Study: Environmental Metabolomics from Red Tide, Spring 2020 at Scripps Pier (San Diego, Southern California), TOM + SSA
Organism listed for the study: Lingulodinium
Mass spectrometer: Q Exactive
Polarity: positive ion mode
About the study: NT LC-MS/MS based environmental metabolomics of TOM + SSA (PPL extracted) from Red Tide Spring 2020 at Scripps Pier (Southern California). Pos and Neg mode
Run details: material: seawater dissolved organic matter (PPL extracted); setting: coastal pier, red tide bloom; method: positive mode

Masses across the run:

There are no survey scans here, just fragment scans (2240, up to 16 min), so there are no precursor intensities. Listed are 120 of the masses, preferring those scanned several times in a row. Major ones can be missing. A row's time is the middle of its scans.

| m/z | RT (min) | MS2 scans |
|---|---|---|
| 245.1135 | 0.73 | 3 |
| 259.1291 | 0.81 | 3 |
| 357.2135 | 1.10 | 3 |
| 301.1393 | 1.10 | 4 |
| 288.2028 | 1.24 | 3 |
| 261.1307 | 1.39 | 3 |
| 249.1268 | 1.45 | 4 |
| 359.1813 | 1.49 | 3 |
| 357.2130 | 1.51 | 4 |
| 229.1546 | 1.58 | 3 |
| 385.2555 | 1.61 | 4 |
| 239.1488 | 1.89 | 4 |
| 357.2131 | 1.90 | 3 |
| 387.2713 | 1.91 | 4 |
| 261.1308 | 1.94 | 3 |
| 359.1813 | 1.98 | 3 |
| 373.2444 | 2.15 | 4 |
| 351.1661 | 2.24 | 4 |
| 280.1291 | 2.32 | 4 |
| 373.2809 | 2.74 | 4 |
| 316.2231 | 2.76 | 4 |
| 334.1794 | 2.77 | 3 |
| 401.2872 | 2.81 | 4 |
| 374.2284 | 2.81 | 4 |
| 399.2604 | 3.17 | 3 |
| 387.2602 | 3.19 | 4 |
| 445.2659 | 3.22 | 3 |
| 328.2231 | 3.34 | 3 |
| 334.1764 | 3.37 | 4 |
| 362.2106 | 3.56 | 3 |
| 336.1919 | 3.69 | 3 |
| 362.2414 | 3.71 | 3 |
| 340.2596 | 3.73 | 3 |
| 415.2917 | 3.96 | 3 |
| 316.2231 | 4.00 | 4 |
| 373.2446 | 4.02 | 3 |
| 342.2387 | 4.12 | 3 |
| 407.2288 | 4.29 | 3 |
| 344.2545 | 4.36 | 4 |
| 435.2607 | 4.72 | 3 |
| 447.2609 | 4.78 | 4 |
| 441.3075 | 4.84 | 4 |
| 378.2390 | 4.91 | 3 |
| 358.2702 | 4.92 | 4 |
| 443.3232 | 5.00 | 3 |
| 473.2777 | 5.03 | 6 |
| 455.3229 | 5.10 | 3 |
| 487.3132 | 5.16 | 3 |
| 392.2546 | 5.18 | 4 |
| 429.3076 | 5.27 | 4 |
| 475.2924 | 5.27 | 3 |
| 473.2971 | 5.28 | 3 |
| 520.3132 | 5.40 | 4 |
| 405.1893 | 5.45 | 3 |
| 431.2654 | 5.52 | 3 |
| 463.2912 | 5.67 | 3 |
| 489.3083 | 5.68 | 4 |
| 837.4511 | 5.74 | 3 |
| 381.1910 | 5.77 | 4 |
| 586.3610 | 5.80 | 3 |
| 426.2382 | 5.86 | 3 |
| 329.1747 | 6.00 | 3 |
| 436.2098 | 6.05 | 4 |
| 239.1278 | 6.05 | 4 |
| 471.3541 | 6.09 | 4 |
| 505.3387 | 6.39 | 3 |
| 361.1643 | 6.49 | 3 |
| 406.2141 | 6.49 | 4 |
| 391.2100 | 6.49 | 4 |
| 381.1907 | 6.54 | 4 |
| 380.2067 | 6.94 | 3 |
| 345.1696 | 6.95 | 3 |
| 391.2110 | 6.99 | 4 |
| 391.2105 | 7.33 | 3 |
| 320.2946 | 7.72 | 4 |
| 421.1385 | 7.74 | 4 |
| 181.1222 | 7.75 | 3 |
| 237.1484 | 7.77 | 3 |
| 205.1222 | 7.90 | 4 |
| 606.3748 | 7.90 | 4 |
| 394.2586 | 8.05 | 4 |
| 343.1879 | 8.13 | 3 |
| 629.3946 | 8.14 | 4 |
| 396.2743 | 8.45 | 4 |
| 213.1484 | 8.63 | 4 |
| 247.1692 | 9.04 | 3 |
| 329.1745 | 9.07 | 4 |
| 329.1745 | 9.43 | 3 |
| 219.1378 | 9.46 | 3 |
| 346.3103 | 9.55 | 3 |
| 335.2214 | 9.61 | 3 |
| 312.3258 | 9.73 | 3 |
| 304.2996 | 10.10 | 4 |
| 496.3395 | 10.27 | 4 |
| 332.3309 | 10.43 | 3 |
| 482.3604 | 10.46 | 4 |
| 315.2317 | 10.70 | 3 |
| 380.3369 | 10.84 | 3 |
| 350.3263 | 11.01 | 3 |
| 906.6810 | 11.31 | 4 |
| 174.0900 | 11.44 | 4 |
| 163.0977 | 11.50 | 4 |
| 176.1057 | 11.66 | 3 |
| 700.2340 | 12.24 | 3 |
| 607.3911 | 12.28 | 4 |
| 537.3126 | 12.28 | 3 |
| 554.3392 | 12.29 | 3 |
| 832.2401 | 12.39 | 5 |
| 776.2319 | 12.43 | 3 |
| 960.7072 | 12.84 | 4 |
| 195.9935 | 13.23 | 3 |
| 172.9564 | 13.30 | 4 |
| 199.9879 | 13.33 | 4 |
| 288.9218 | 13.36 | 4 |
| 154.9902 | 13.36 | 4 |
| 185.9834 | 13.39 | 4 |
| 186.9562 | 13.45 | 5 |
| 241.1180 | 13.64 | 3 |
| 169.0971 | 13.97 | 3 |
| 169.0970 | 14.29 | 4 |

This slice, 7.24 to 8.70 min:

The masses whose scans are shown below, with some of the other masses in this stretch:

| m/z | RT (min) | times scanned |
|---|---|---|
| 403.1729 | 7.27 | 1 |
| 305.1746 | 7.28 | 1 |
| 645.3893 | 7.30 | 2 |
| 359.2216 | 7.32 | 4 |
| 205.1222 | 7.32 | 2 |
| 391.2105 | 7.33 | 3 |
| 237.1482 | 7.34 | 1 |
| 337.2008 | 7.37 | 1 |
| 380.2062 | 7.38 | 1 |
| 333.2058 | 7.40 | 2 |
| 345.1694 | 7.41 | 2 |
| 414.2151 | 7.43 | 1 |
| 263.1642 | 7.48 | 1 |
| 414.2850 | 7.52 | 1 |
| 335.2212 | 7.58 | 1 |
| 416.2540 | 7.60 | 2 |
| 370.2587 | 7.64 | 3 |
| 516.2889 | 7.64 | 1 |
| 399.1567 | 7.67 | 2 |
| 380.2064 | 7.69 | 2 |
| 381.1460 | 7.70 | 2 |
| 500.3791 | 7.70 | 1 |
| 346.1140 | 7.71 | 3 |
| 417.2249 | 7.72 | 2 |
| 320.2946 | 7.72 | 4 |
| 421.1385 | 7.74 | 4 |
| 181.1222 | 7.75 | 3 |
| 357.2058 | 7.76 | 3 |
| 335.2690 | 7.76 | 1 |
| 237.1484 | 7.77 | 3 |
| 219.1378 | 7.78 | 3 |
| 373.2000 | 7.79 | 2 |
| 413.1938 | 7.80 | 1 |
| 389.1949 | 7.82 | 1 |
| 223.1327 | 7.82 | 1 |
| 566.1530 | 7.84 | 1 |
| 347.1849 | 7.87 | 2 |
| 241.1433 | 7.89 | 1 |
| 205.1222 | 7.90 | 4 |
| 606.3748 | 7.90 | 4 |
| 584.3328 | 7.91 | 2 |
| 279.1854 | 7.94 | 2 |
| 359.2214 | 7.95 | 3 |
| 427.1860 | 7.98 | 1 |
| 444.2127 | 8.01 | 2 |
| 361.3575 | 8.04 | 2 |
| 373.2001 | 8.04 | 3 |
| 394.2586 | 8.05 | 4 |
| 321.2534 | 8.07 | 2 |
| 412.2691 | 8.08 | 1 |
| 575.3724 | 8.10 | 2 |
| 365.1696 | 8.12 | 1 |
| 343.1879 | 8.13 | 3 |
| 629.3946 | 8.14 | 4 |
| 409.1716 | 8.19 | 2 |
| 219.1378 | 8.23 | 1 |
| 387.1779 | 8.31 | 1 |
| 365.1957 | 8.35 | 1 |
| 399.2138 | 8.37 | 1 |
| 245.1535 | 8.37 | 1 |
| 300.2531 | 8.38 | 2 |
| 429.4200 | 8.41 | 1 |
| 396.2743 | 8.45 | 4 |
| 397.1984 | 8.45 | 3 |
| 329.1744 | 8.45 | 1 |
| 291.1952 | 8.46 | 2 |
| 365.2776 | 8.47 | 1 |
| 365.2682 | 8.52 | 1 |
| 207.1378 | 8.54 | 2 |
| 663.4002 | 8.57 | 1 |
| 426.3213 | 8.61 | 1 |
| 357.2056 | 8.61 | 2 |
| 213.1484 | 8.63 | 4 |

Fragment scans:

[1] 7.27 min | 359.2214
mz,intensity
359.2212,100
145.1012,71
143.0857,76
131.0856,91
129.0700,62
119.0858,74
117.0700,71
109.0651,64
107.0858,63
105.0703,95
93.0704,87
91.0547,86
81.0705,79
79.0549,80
Fragment formulas: 131.0856 C10H11+, 105.0703 C8H9+, 93.0704 C7H9+, 91.0547 C7H7+, 81.0705 C6H9+, 79.0549 C6H7+. C22H31O4+; most likely C22H30O4 as [M+H]+. No structure assigned.
Possible structures for C22H30O4 [M+H]+ (probability): Canrenoic acid, CC12CCC(=O)C=C1C=CC1C2CCC2(C)C1CCC2(O)CCC(=O)O: 0.24 | 13-epi-13-J4-NeuroP, CCC1C(=O)C=CC1C=CC(O)CC=CCC=CCC=CCCC(=O)O: 0.04 | other: 0.72

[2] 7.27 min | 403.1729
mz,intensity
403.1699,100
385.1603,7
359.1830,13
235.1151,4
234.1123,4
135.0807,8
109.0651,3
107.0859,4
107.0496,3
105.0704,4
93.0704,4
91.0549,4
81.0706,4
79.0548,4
Mass differences fit CO2 to 359.1830. Fragments with one fitting formula: 135.0807 C9H11O+, 107.0859 C8H11+, 105.0704 C8H9+, 91.0549 C7H7+, 79.0548 C6H7+. Often a marker: 91.0549 (benzyl or tropylium); isomers are possible.

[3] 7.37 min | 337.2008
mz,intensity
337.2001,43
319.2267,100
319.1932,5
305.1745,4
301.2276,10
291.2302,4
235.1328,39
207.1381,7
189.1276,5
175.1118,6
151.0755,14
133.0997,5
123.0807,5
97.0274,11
Ion formula C19H29O5+; adduct and structure open.

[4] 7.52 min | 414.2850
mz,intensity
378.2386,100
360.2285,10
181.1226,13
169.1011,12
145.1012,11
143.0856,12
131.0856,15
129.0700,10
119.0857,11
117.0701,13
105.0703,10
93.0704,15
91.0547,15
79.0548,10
Fragment formulas: 181.1226 C11H17O2+, 143.0856 C11H11+, 131.0856 C10H11+, 117.0701 C9H9+, 93.0704 C7H9+, 91.0547 C7H7+. C22H40NO6+; most likely C22H36O6 as [M+NH4]+. No structure assigned.

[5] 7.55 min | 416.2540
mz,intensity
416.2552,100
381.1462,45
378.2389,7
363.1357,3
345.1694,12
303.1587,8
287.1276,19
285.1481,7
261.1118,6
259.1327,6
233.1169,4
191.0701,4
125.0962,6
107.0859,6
Fragments with one fitting formula: 125.0962 C8H13O+, 107.0859 C8H11+.

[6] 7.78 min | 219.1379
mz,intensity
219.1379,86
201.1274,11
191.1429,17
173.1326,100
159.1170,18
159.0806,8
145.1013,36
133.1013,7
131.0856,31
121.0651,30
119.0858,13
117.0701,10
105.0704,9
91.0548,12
Peaks explained: 191.1429 C13H19O+, 173.1326 C13H17+, 159.1170 C12H15+, 145.1013 C11H13+, 131.0856 C10H11+, 121.0651 C8H9O+. Ion formula C14H19O2+; adduct and structure open.

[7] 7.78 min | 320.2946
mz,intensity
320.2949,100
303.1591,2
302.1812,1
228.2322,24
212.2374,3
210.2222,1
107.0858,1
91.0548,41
Fragments: 228.2322 C14H30NO+, 212.2374 C14H30N+, 91.0548 C7H7+. Ion formula C21H38NO+; adduct and structure open. Likely class: Benzene and substituted derivatives.
Possible structures for C21H38NO [M]+ (probability): benzyl-(2-hydroxydodecyl)-dimethylazanium, CCCCCCCCCCC(O)C[N+](C)(C)Cc1ccccc1: 0.18 | benzyl-(12-hydroxydodecyl)-dimethylazanium, C[N+](C)(CCCCCCCCCCCCO)Cc1ccccc1: 0.12 | benzyl-(11-hydroxydodecyl)-dimethylazanium, CC(O)CCCCCCCCCC[N+](C)(C)Cc1ccccc1: 0.05 | other: 0.65

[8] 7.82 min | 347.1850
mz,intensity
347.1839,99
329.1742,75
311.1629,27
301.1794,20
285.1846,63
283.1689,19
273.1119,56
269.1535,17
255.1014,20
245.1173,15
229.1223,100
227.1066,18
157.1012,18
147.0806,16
Fragments: 285.1846 C19H25O2+, 229.1223 C15H17O2+. Ion formula C20H27O5+; adduct and structure open.

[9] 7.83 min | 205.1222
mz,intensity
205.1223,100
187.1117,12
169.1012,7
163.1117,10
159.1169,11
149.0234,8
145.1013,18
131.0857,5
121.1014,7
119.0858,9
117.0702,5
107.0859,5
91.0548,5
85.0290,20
Assigned product ions: 187.1117 C13H15O+, 163.1117 C11H15O+, 159.1169 C12H15+, 145.1013 C11H13+, 119.0858 C9H11+, 85.0290 C4H5O2+. Ion formula C13H17O2+; adduct and structure open.

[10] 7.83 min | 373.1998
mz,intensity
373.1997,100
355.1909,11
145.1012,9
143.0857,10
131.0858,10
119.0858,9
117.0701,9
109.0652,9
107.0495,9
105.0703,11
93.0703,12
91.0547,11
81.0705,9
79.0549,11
Peaks explained: 355.1909 C22H27O4+, 105.0703 C8H9+, 93.0703 C7H9+, 79.0549 C6H7+. Ion formula C22H29O5+; adduct and structure open.

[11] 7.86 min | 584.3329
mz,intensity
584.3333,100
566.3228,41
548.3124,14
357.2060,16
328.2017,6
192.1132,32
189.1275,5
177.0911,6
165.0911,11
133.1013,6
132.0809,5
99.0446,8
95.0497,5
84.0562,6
Peaks explained: 566.3228 C32H44N3O6+, 548.3124 C32H42N3O5+, 357.2060 C22H29O4+, 192.1132 C10H14N3O+, 165.0911 C10H13O2+, 99.0446 C5H7O2+. Ion formula C32H46N3O7+; adduct and structure open.
Possible structures for C32H45N3O7 [M+H]+ (probability): CCNC(CCC1=CCNC(N)=C1)COc1cc(C2CC(O)CC(CCc3ccc(O)c(OC)c3)O2)cc(OC)c1O: 0.10 | other: 0.90

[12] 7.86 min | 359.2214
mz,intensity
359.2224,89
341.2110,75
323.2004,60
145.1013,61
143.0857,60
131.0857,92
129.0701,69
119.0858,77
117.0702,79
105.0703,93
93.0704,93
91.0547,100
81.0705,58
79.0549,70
Assigned product ions: 131.0857 C10H11+, 119.0858 C9H11+, 117.0702 C9H9+, 105.0703 C8H9+, 93.0704 C7H9+, 91.0547 C7H7+. C22H31O4+; most likely C22H30O4 as [M+H]+. No structure assigned.
Possible structures for C22H30O4 [M+H]+ (probability): Canrenoic acid, CC12CCC(=O)C=C1C=CC1C2CCC2(C)C1CCC2(O)CCC(=O)O: 0.24 | 13-epi-13-J4-NeuroP, CCC1C(=O)C=CC1C=CC(O)CC=CCC=CCC=CCCC(=O)O: 0.04 | other: 0.72

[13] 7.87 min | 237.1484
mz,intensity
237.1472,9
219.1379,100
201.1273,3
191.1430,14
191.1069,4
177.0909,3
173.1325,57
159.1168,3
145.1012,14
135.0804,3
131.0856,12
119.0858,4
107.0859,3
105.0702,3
Assigned product ions: 219.1379 C14H19O2+, 191.1430 C13H19O+, 173.1325 C13H17+, 145.1012 C11H13+, 131.0856 C10H11+, 119.0858 C9H11+. C14H21O3+; most likely C14H20O3 as [M+H]+. No structure assigned.

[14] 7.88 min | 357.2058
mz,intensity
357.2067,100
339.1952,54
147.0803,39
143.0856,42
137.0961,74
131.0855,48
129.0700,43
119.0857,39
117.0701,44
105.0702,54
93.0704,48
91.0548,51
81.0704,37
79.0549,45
Fragment formulas: 339.1952 C22H27O3+, 137.0961 C9H13O+, 105.0702 C8H9+. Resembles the [M+H-H2O]+ spectrum of Canrenoic acid (CC12CCC(=O)C=C1C=CC1C2CCC2(C)C1CCC2(O)CCC(=O)O, m/z 341.2111); the precursor differs by +O. Ion formula C22H29O4+. The formula is firmer than the structure.

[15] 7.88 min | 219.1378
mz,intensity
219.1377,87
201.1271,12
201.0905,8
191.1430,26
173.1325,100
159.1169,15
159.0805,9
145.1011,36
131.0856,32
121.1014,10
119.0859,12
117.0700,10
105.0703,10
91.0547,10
Appears at about the same time as scan 13, and the two masses fit one molecule, C14H20O3, as [M+H]+ there and [M+H-H2O]+ here. The ion is then C14H19O2+.

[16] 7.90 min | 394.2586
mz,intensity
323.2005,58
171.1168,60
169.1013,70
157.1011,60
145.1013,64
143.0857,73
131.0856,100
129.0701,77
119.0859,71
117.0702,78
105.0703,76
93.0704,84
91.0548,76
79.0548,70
Peaks explained: 131.0856 C10H11+, 117.0702 C9H9+, 93.0704 C7H9+. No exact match. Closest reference: Iloprost, CC#CCC(C)C(O)C=CC1C(O)CC2CC(=CCCCC(=O)O)CC21 ([M+NH4]+ 378.2639), shifted by +15.9949 (+O). Ion C22H36NO5+, neutral C22H32O5. The link is tentative.

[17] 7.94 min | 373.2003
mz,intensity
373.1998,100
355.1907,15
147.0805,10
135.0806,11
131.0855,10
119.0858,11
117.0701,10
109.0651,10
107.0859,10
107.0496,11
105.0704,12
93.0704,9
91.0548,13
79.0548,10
Assigned ions: 355.1907 C22H27O4+, 105.0704 C8H9+, 91.0548 C7H7+. Ion formula probably C22H29O5+.

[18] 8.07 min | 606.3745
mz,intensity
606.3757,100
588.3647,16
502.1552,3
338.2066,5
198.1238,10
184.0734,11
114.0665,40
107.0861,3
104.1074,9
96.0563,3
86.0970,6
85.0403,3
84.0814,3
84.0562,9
Assigned product ions: 588.3647 C32H50N3O7+, 198.1238 C9H16N3O2+, 114.0665 C4H8N3O+. Ion formula probably C32H52N3O8+.

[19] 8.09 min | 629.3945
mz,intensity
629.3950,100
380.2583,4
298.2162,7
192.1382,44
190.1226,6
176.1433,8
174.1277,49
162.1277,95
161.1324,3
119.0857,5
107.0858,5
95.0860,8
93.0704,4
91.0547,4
Formula candidates: C39H53N2O5+, score 0.43. Fragments with one fitting formula: 174.1277 C12H16N+, 162.1277 C11H16N+, 107.0858 C8H11+, 95.0860 C7H11+.

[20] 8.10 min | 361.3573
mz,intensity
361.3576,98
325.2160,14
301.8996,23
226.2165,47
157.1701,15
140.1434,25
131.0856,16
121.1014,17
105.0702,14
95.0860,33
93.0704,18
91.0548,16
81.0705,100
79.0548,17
Fragments with one fitting formula: 140.1434 C9H18N+, 95.0860 C7H11+, 93.0704 C7H9+, 81.0705 C6H9+, 79.0548 C6H7+.

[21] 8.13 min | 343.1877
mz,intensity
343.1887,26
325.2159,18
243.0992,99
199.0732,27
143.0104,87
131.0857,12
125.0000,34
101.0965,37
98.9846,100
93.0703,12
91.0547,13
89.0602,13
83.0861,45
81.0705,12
Tentatively bis(2-butoxyethyl) 2-hydroxyethyl phosphate, CCCCOCCOP(=O)(OCCO)OCCOCCCC (C14H31O7P, [M+H]+). Likely class: Organic phosphoric acids and derivatives.
Possible structures for C14H31O7P [M+H]+ (probability): bis(2-butoxyethyl) 2-hydroxyethyl phosphate, CCCCOCCOP(=O)(OCCO)OCCOCCCC: 0.59 | CCCCOCCOCCOP(=O)(O)OCCOCCCC (in silico): 0.05 | other: 0.36

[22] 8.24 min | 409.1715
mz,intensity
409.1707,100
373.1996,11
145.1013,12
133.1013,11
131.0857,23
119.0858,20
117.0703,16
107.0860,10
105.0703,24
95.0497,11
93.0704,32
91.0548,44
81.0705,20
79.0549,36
Formula candidates: C17H29O11+, score 0.50; C18H25N4O7+, score 0.48. Fragments with one fitting formula: 131.0857 C10H11+, 105.0703 C8H9+, 93.0704 C7H9+, 91.0548 C7H7+, 79.0549 C6H7+. Often a marker: 91.0548 (benzyl or tropylium); isomers are possible.

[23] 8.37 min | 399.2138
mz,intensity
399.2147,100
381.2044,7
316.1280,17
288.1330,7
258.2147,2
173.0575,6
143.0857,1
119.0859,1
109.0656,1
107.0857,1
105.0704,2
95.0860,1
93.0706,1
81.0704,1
Peaks explained: 381.2044 C22H30NaO4+, 173.0575 C9H10NaO2+, 105.0704 C8H9+, 95.0860 C7H11+, 93.0706 C7H9+, 81.0704 C6H9+. Tentatively 17-hydroxy-E4-neuroprostane, CCC=CCC(O)C=CC1C(O)CC(=O)C1CC=CCC=CCCC(=O)O or a related isomer (C22H32O5, [M+Na]+).

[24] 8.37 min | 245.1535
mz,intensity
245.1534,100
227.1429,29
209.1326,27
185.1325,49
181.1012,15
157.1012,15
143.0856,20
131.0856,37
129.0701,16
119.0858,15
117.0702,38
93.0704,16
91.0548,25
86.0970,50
Mass differences fit H2O to 227.1429, 2 H2O to 209.1326, C2H4O2 to 185.1325. Fragments with one fitting formula: 143.0856 C11H11+, 131.0856 C10H11+, 117.0702 C9H9+, 91.0548 C7H7+, 86.0970 C5H12N+. Often a marker: 91.0548 (benzyl or tropylium), 86.0970 (leucine or isoleucine immonium); isomers are possible.

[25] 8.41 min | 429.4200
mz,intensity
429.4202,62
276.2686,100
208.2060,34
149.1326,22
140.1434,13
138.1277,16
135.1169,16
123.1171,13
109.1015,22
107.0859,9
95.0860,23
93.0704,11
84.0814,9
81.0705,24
Peaks explained: 276.2686 C19H34N+, 208.2060 C14H26N+, 149.1326 C11H17+, 109.1015 C8H13+, 95.0860 C7H11+, 81.0705 C6H9+. Tentatively CC(C)=CCNCCCCN(CC=C(C)C)CC1C(C)=CCC2C(C)(C)CCCC12C or a related isomer (C29H52N2, [M+H]+).
Possible structures for C29H52N2 [M+H]+ (probability): CC(C)=CCNCCCCN(CC=C(C)C)CC1C(C)=CCC2C(C)(C)CCCC12C: 0.19 | CC(C)=CCCC(C)=CCCC(C)=CCNCCCCNCC=C(C)CCC=C(C)C (in silico): 0.10 | other: 0.71

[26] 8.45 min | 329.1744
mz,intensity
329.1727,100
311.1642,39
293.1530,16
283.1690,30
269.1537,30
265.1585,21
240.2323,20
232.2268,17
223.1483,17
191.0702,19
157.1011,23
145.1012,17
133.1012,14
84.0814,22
Mass differences fit H2O to 311.1642, CH2O2 to 283.1690, C2H4O2 to 269.1537, CH2O2 + H2O to 265.1585. Fragments with one fitting formula: 157.1011 C12H13+, 145.1012 C11H13+, 133.1012 C10H13+, 84.0814 C5H10N+. Often a marker: 84.0814 (lysine or pipecolate immonium); isomers are possible.

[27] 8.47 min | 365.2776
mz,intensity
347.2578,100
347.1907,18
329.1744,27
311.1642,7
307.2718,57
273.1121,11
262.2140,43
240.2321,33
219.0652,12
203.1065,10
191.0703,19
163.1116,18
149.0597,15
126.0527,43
Fragments with one fitting formula: 163.1116 C11H15O+.

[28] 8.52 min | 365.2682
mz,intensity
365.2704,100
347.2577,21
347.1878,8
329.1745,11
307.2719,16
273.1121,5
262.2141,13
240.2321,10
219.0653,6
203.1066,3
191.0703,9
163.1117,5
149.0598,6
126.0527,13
Assigned ions: 347.2577 C22H35O3+, 191.0703 C11H11O3+. Ion formula probably C22H37O4+.

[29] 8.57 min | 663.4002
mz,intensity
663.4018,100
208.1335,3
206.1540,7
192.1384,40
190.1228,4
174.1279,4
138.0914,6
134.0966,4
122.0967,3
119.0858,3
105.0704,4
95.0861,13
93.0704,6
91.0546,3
Formula candidates: C39H55N2O7+, score 0.56. The first would be C39H54N2O7 as [M+H]+. Assuming C39H55N2O7+: fragment formulas: 206.1540 C13H20NO+, 192.1384 C12H18NO+, 138.0914 C8H12NO+, 95.0861 C7H11+.

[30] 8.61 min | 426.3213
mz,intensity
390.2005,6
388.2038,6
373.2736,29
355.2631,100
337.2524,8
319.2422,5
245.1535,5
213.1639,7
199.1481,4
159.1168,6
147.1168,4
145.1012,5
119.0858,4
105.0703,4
Fragment formulas: 373.2736 C24H37O3+, 355.2631 C24H35O2+, 337.2524 C24H33O+, 213.1639 C16H21+. [M+NH4]+ of cholic acid (C24H40O5); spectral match. CC(CCC(=O)O)C1CCC2C3C(O)CC4CC(O)CCC4(C)C3CC(O)C12C. Belongs to Steroids and steroid derivatives.

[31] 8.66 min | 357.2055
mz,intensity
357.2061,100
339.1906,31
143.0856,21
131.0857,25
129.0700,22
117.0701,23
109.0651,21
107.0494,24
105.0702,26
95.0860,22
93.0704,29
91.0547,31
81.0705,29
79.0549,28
Peaks explained: 93.0704 C7H9+, 91.0547 C7H7+, 81.0705 C6H9+, 79.0549 C6H7+. Ion formula C22H29O4+; adduct and structure open.

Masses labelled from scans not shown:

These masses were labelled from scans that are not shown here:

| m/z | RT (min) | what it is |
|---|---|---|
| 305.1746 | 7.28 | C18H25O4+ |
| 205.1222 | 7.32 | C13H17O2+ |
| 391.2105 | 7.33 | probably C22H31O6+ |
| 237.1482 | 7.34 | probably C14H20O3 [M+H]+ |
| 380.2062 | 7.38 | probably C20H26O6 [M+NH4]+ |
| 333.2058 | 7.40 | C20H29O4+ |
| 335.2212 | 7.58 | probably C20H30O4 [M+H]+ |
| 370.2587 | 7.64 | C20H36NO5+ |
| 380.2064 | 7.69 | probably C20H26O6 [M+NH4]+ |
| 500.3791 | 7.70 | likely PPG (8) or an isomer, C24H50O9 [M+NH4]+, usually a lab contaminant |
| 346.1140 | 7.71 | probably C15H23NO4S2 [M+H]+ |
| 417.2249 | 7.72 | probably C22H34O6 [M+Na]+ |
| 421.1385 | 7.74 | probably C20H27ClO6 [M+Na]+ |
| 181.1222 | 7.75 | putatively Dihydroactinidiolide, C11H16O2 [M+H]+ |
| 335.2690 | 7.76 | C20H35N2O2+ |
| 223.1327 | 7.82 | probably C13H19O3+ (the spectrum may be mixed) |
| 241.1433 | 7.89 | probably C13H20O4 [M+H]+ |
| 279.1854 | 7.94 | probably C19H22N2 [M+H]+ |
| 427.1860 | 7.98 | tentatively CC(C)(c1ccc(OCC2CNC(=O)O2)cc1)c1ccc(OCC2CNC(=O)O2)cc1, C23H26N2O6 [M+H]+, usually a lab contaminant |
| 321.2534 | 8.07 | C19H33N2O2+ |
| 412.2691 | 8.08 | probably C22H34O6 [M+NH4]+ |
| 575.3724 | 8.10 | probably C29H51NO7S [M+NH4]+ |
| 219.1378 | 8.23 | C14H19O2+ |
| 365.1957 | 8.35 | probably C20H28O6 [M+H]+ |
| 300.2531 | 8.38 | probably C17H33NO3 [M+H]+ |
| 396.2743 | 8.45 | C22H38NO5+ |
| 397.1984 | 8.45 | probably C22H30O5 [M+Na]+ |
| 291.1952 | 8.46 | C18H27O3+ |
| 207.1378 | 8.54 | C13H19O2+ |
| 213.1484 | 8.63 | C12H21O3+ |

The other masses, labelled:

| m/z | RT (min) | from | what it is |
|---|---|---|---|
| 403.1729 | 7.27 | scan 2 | unlabelled |
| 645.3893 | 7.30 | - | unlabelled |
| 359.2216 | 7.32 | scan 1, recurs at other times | probably C22H30O4 [M+H]+ (perhaps background, or a peak's tail) |
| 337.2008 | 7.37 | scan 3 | probably C19H29O5+ |
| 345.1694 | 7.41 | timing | probably [M+H-H2O]+ of the molecule that gives 380.2062 (C20H26O6) |
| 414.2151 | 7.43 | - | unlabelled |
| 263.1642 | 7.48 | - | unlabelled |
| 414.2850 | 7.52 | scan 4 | probably C22H36O6 [M+NH4]+ |
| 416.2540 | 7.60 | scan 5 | unlabelled |
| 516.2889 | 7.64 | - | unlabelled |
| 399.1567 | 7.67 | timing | probably [M+H]+ of the molecule that gives 421.1385 (C20H27ClO6) |
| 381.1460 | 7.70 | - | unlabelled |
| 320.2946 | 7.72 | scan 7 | C21H38NO+ |
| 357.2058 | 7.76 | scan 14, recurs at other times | C22H29O4+ (perhaps background, or a peak's tail) |
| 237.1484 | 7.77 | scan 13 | probably C14H20O3 [M+H]+ |
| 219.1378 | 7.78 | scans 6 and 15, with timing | probably [M+H-H2O]+ of the molecule that gives 237.1484 (C14H20O3) |
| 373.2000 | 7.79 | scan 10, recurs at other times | C22H29O5+ (perhaps background, or a peak's tail) |
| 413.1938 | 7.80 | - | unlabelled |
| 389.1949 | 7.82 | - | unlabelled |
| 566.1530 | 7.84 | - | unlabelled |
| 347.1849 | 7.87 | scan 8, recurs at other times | C20H27O5+ (perhaps background, or a peak's tail) |
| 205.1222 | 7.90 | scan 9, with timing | probably [M+H-2H2O]+ of the molecule that gives 241.1433 (C13H20O4) |
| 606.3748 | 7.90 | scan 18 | tentatively C32H52N3O8+ |
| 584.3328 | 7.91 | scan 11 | C32H46N3O7+ |
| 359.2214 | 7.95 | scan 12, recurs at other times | probably C22H30O4 [M+H]+ (perhaps background, or a peak's tail) |
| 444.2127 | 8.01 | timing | probably [M+NH4]+ of the molecule that gives 427.1860 (C23H26N2O6), usually a lab contaminant |
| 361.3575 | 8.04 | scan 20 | unlabelled |
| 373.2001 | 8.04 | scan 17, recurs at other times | tentatively C22H29O5+ (perhaps background, or a peak's tail) |
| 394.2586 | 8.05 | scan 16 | probably C22H32O5 [M+NH4]+ |
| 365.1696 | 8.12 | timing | probably [M+Na]+ of the molecule that gives 343.1879 (tentatively bis(2-butoxyethyl) 2-hydroxyethyl phosphate), usually a lab contaminant |
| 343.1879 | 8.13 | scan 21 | tentatively bis(2-butoxyethyl) 2-hydroxyethyl phosphate, C14H31O7P [M+H]+, usually a lab contaminant |
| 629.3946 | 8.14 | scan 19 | unlabelled |
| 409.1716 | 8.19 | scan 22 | unlabelled |
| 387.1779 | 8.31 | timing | probably [M+Na]+ of the molecule that gives 365.1957 (C20H28O6) |
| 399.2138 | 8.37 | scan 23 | tentatively 17-hydroxy-E4-neuroprostane or an isomer, C22H32O5 [M+Na]+ |
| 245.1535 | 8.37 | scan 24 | unlabelled |
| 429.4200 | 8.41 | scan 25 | tentatively CC(C)=CCNCCCCN(CC=C(C)C)CC1C(C)=CCC2C(C)(C)CCCC12C or an isomer, C29H52N2 [M+H]+ |
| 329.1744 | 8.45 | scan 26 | unlabelled |
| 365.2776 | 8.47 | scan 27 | unlabelled |
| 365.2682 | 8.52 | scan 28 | tentatively C22H37O4+ |
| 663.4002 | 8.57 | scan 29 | unlabelled |
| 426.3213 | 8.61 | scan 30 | putatively cholic acid, C24H40O5 [M+NH4]+ |
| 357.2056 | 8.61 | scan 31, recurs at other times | C22H29O4+ (perhaps background, or a peak's tail) |

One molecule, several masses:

- At 7.38 min, 2 masses probably come from one molecule, C20H26O6: 380.2062 [M+NH4]+ and 345.1694 [M+H-H2O]+.
- At 7.74 min, 2 masses probably come from one molecule, C20H27ClO6: 421.1385 [M+Na]+ and 399.1567 [M+H]+.
- At 7.77 min, 2 masses probably come from one molecule, C14H20O3: 237.1484 [M+H]+ and 219.1378 [M+H-H2O]+.
- At 7.89 min, 2 masses probably come from one molecule, C13H20O4: 241.1433 [M+H]+ and 205.1222 [M+H-2H2O]+.
- At 7.98 min, 2 masses probably come from one molecule, tentatively CC(C)(c1ccc(OCC2CNC(=O)O2)cc1)c1ccc(OCC2CNC(=O)O2)cc1 (C23H26N2O6), usually a lab contaminant: 427.1860 [M+H]+ and 444.2127 [M+NH4]+.
- At 8.13 min, 2 masses probably come from one molecule, tentatively bis(2-butoxyethyl) 2-hydroxyethyl phosphate (C14H31O7P), usually a lab contaminant: 343.1879 [M+H]+ and 365.1696 [M+Na]+.
- At 8.35 min, 2 masses probably come from one molecule, C20H28O6: 365.1957 [M+H]+ and 387.1779 [M+Na]+.